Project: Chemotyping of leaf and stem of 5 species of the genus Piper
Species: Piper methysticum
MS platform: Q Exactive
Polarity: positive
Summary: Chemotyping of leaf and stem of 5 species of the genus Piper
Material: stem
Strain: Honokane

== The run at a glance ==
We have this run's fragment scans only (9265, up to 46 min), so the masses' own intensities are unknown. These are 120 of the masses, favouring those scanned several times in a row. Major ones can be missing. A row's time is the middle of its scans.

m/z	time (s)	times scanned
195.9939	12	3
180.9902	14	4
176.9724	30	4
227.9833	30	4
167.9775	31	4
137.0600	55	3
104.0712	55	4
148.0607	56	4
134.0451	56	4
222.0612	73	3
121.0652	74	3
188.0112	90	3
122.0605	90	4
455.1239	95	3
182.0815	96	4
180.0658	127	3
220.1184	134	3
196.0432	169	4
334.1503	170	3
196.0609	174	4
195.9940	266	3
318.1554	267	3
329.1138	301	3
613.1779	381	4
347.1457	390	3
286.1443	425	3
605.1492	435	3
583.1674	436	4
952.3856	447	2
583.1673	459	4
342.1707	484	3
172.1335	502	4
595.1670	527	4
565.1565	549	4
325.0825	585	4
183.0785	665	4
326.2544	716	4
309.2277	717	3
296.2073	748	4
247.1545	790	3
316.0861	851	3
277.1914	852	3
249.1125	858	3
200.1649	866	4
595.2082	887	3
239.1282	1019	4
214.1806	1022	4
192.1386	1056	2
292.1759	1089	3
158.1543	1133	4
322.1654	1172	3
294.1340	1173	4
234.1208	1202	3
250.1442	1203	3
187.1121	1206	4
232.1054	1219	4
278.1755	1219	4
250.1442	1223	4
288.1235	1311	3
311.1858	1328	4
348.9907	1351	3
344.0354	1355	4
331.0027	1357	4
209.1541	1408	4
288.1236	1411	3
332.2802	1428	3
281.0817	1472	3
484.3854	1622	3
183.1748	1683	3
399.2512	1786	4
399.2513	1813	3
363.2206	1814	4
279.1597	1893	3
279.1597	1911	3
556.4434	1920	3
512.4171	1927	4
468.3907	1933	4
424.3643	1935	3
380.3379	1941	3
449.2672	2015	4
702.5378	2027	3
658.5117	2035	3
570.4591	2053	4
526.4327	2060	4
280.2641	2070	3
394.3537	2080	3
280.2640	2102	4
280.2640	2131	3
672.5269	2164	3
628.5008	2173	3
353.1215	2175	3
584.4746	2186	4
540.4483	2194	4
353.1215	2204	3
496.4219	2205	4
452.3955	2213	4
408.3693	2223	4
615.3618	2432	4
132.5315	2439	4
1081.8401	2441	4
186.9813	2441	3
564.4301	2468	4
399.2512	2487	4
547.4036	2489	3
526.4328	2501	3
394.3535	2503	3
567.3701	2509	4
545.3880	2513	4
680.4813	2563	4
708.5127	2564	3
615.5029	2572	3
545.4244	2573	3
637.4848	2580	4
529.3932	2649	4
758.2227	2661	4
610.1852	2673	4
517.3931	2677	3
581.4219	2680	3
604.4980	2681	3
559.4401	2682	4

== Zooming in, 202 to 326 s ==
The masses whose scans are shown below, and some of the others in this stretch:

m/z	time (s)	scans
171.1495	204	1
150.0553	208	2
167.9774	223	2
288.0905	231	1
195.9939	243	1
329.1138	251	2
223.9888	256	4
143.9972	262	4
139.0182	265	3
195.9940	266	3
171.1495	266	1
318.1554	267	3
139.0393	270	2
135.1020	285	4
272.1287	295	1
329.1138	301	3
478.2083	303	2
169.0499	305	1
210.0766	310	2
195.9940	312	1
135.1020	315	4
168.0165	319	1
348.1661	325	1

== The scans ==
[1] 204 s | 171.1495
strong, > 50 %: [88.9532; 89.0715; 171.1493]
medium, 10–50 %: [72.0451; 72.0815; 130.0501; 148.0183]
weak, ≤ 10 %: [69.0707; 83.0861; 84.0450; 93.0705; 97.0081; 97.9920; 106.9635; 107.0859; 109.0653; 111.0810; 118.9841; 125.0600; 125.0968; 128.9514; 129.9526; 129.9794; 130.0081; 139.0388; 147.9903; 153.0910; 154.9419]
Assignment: Composition C9H19N2O+; not identified further.

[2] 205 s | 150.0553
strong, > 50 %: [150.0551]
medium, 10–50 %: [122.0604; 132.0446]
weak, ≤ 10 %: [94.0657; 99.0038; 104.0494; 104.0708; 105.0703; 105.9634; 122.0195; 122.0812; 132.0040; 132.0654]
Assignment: Composition C8H8NO2+; not identified further. Estimated probability 1.00.
Peak formulas, by exact mass: m/z 94.0657 C6H8N+ (loss of C2O2); m/z 104.0494 C7H6N+ (loss of CH2O2); m/z 122.0604 C7H8NO+ (loss of CO); m/z 132.0446 C8H6NO+ (loss of H2O); m/z 150.0551 C8H8NO2+ precursor
Chance of each structure for C8H7NO2 [M+H]+: 3H-indole-2,3-diol, OC1=Nc2ccccc2C1O 30%; 2-oxo-N-phenylacetamide, O=CC(=O)Nc1ccccc1 4%; not listed 66%

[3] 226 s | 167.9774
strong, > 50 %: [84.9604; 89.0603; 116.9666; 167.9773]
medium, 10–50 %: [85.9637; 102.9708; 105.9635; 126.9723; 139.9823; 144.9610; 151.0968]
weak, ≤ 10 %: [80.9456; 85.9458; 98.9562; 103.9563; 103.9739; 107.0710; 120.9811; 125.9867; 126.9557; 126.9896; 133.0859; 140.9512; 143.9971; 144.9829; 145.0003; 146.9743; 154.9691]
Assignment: Reads as inorganic or metal-containing ion. Estimated probability 0.80.

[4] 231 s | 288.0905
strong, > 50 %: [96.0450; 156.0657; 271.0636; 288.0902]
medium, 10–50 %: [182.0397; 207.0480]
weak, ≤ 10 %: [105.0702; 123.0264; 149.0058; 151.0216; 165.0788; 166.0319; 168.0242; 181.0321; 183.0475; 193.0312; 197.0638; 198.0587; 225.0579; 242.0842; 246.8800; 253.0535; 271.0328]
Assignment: Best ion formula, uncertain: C12H18NO5S+. Estimated probability 0.74.
Peak formulas, by exact mass: m/z 96.0450 C5H6NO+ (loss of C7H12O4S); m/z 105.0702 C8H9+ (loss of C4H9NO5S); m/z 151.0216 C8H7OS+ (loss of C4H11NO4); m/z 156.0657 C7H10NO3+ (loss of C5H8O2S); m/z 181.0321 C9H9O2S+ (loss of C3H9NO3); m/z 182.0397 C9H10O2S+•; m/z 183.0475 C9H11O2S+ (loss of C3H7NO3); m/z 207.0480 C11H11O2S+; m/z 225.0579 C11H13O3S+ (loss of CH5NO2); m/z 271.0636 C12H15O5S+ (loss of NH3); m/z 288.0902 C12H18NO5S+ precursor

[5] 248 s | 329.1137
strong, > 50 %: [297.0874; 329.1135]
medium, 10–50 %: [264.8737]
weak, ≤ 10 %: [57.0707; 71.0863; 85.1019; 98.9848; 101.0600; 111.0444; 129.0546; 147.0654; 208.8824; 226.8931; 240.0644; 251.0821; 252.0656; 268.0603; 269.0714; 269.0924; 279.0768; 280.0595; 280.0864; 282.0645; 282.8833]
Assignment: Precursor loses CH4O to 297.0874. Fragments with one fitting formula: 129.0546 C6H9O3+. Candidate ion formulas, none certain: C17H17N2O5+, score 0.32.

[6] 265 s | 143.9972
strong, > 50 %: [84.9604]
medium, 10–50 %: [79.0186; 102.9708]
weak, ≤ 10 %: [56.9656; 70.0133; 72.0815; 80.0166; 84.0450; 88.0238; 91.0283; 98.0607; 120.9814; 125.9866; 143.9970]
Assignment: Likely calcium adduct ion: CaC3H6NO3+. Estimated probability 0.58.

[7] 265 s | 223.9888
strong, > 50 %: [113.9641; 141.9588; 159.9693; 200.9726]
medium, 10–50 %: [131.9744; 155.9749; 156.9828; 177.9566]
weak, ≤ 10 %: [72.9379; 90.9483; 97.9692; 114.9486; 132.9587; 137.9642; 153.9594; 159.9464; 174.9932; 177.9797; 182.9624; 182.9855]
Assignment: Reads as inorganic or metal-containing ion. Estimated probability 0.80.

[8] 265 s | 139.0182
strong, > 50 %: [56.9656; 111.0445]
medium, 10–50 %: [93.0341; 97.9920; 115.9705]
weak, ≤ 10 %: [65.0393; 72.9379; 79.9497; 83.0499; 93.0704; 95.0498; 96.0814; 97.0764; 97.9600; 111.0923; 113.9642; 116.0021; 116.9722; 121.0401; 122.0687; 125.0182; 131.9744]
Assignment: Unassigned.

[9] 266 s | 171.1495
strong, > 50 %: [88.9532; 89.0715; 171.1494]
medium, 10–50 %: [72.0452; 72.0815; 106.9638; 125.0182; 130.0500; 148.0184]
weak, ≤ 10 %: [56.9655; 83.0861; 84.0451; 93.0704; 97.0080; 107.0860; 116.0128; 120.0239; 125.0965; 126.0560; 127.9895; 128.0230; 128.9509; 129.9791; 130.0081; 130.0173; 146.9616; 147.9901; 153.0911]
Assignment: Composition C9H19N2O+; not identified further.

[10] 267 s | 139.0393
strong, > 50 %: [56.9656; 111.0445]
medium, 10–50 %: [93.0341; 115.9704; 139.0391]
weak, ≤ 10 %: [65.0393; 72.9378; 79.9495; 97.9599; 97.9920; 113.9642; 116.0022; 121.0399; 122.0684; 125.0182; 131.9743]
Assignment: Likely formula C7H6O3 ([M+H]+, ion C7H7O3+). A better scan would help confirm this. Estimated probability 0.79.
Peak formulas, by exact mass: m/z 65.0393 C5H5+ (loss of C2H2O3); m/z 93.0341 C6H5O+ (loss of CH2O2); m/z 111.0445 C6H7O2+ (loss of CO); m/z 139.0391 C7H7O3+ precursor
Chance of each structure for C7H6O3 [M+H]+: 3,4-Dihydroxybenzaldehyde, O=Cc1ccc(O)c(O)c1 35%; 2,5-Dihydroxybenzaldehyde, O=Cc1cc(O)ccc1O 9%; 2,3-Dihydroxybenzaldehyde, O=Cc1cccc(O)c1O 9%; 3,5-Dihydroxybenzaldehyde, O=Cc1cc(O)cc(O)c1 4%; not listed 43%

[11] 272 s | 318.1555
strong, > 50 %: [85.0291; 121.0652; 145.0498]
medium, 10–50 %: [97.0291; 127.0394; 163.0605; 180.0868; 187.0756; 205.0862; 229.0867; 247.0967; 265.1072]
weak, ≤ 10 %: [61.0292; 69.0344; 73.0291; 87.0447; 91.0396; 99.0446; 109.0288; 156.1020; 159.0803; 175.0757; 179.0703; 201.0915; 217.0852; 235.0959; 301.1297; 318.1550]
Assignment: [M+NH4]+ of C14H20O7; a weak lead is Salidroside, OCC1OC(OCCc2ccc(O)cc2)C(O)C(O)C1O or something close to it. Estimated probability 0.69. Class: Organooxygen compounds.
Peak formulas, by exact mass: m/z 69.0344 C4H5O+; m/z 85.0291 C4H5O2+; m/z 91.0396 C3H7O3+; m/z 97.0291 C5H5O2+; m/z 109.0288 C6H5O2+; m/z 121.0652 C8H9O+ (loss of C6H15NO6); m/z 127.0394 C6H7O3+ (loss of C8H17NO4); m/z 145.0498 C6H9O4+ (loss of C8H15NO3); m/z 163.0605 C6H11O5+ (loss of C8H13NO2); m/z 180.0868 C6H14NO5+ (loss of C8H10O2); m/z 187.0756 C12H11O2+; m/z 205.0862 C12H13O3+; m/z 229.0867 C14H13O3+; m/z 247.0967 C14H15O4+; m/z 265.1072 C14H17O5+ (loss of 2 H2O + NH3); m/z 318.1550 C14H24NO7+ precursor

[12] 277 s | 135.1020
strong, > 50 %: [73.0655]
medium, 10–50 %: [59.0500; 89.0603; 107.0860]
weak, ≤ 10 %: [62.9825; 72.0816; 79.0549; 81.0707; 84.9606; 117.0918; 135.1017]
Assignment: Likely formula C6H14O3 ([M+H]+, ion C6H15O3+). Estimated probability 0.97. Class: Organooxygen compounds.
Peak formulas, by exact mass: m/z 59.0500 C3H7O+ (loss of C3H8O2); m/z 73.0655 C4H9O+ (loss of C2H6O2); m/z 89.0603 C4H9O2+ (loss of C2H6O); m/z 135.1017 C6H15O3+ precursor
Chance of each structure for C6H14O3 [M+H]+: 2-(2-Ethoxyethoxy)ethanol, CCOCCOCCO 58%; not listed 42%

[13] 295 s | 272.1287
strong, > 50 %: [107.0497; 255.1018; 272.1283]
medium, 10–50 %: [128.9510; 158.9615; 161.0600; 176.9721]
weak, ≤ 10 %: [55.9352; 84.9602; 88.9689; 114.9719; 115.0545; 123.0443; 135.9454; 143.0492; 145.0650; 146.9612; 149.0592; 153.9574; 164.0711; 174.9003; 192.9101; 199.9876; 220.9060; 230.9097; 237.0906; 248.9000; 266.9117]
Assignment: Composition C16H18NO3+; not identified further. Estimated probability 1.00.
Peak formulas, by exact mass: m/z 107.0497 C7H7O+ (loss of C9H11NO2); m/z 123.0443 C7H7O2+ (loss of C9H11NO); m/z 143.0492 C10H7O+ (loss of C6H11NO2); m/z 145.0650 C10H9O+ (loss of C6H9NO2); m/z 161.0600 C10H9O2+ (loss of C6H9NO); m/z 237.0906 C16H13O2+ (loss of H2O + NH3); m/z 255.1018 C16H15O3+ (loss of NH3); m/z 272.1283 C16H18NO3+ precursor

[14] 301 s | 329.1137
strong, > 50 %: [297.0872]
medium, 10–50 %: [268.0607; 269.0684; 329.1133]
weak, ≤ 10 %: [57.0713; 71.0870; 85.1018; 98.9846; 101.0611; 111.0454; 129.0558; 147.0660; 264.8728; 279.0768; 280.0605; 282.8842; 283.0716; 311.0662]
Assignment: Precursor loses CH4O to 297.0872. Candidate ion formulas, none certain: C17H17N2O5+, score 0.88. If right, neutral C17H16N2O5, [M+H]+. Assuming C17H17N2O5+: assigned product ions: 297.0872 C16H13N2O4+, 268.0607 C15H10NO4+.

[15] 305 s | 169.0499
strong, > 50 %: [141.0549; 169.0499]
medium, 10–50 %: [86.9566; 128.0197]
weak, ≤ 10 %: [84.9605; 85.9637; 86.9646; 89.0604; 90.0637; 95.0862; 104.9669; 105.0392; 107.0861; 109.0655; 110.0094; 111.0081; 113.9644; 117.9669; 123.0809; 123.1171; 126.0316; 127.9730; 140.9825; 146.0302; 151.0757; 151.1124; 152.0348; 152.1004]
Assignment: Likely formula C8H8O4 ([M+H]+, ion C8H9O4+). Estimated probability 0.75.
Peak formulas, by exact mass: m/z 141.0549 C7H9O3+ (loss of CO); m/z 169.0499 C8H9O4+ precursor
Chance of each structure for C8H8O4 [M+H]+: 3-methoxy-6-methylcyclohex-5-ene-1,2,4-trione, COC1C(=O)C=C(C)C(=O)C1=O 9%; 3-hydroxy-4-methoxy-6-oxocyclohexa-2,4-diene-1-carbaldehyde, COC1=CC(=O)C(C=O)C=C1O 3%; not listed 88%

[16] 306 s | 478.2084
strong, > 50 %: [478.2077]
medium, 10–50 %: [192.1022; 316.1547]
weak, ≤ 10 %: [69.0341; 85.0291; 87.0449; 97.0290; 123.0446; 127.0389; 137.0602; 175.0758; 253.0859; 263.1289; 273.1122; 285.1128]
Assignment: [M+H]+ of C24H31NO9; a weak lead is COc1cc2c(cc1OC1OC(CO)C(O)C(O)C1O)C(Cc1ccc(O)c(O)c1)N(C)CC2 or something close to it. Estimated probability 0.53. Class: Isoquinolines and derivatives.
Peak formulas, by exact mass: m/z 85.0291 C4H5O2+; m/z 123.0446 C7H7O2+; m/z 175.0758 C11H11O2+; m/z 192.1022 C11H14NO2+; m/z 273.1122 C16H17O4+; m/z 285.1128 C17H17O4+ (loss of C7H15NO5); m/z 316.1547 C18H22NO4+ (loss of C6H10O5); m/z 478.2077 C24H32NO9+ precursor
Chance of each structure for C24H31NO9 [M+H]+: COc1cc2c(cc1OC1OC(CO)C(O)C(O)C1O)C(Cc1ccc(O)c(O)c1)N(C)CC2 7%; COc1cc2c(cc1O)C(Cc1ccc(OC3OC(CO)C(O)C(O)C3O)c(O)c1)N(C)CC2 (in silico) 5%; COc1cc2c(cc1O)CCN(C)C2Cc1ccc(OC2OC(CO)C(O)C(O)C2O)c(O)c1 (in silico) 4%; COc1cc2c(cc1O)C(Cc1ccc(O)c(OC3OC(CO)C(O)C(O)C3O)c1)N(C)CC2 (in silico) 3%; not listed 81%

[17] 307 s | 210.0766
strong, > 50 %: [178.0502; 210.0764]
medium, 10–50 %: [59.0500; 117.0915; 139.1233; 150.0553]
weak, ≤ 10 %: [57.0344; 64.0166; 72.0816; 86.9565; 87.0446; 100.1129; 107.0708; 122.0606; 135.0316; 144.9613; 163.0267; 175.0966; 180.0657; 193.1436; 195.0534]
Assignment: Best ion formula, uncertain: C10H12NO4+. Estimated probability 0.68.
Peak formulas, by exact mass: m/z 59.0500 C3H7O+ (loss of C7H5NO3); m/z 150.0553 C8H8NO2+ (loss of C2H4O2); m/z 178.0502 C9H8NO3+ (loss of CH4O); m/z 180.0657 C9H10NO3+ (loss of CH2O); m/z 210.0764 C10H12NO4+ precursor

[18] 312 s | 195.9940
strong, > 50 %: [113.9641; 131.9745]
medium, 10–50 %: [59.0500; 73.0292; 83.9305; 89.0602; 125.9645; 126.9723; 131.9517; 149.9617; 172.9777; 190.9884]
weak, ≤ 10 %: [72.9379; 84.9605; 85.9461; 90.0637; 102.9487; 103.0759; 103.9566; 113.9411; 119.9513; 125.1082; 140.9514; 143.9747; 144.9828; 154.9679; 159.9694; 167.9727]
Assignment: Reads as inorganic or metal-containing ion. Estimated probability 0.80.

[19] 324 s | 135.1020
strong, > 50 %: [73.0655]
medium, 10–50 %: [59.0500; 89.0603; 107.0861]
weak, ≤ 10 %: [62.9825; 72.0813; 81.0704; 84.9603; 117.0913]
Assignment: Likely formula C6H14O3 ([M+H]+, ion C6H15O3+). Estimated probability 0.98. Class: Organooxygen compounds.
Peak formulas, by exact mass: m/z 59.0500 C3H7O+ (loss of C3H8O2); m/z 73.0655 C4H9O+ (loss of C2H6O2); m/z 89.0603 C4H9O2+ (loss of C2H6O)
Chance of each structure for C6H14O3 [M+H]+: 2-(2-Ethoxyethoxy)ethanol, CCOCCOCCO 58%; not listed 42%

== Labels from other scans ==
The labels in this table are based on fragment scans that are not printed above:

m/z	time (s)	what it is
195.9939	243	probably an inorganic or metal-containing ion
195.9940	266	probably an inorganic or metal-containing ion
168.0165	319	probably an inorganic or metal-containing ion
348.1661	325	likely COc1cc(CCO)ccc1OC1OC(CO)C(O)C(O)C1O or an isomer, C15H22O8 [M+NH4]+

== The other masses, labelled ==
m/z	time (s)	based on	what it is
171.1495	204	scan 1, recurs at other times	probably C9H19N2O+ (perhaps background, or a peak's tail)
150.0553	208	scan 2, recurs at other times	C8H8NO2+ (perhaps background, or a peak's tail)
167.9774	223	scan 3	probably an inorganic or metal-containing ion
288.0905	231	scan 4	tentatively C12H18NO5S+
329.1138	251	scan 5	unlabelled
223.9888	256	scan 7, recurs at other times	probably an inorganic or metal-containing ion (perhaps background, or a peak's tail)
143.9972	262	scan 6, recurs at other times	probably a calcium adduct ion (perhaps background, or a peak's tail)
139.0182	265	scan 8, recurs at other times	unlabelled (perhaps background, or a peak's tail)
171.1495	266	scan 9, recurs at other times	probably C9H19N2O+ (perhaps background, or a peak's tail)
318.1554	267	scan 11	tentatively Salidroside or an isomer, C14H20O7 [M+NH4]+
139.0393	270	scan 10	probably C7H6O3 [M+H]+
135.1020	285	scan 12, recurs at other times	probably C6H14O3 [M+H]+ (perhaps background, or a peak's tail)
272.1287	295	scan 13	C16H18NO3+
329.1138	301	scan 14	unlabelled
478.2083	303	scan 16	tentatively COc1cc2c(cc1OC1OC(CO)C(O)C(O)C1O)C(Cc1ccc(O)c(O)c1)N(C)CC2 or an isomer, C24H31NO9 [M+H]+
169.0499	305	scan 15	probably C8H8O4 [M+H]+
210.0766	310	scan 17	tentatively C10H12NO4+
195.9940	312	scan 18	probably an inorganic or metal-containing ion
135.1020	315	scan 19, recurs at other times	probably C6H14O3 [M+H]+ (perhaps background, or a peak's tail)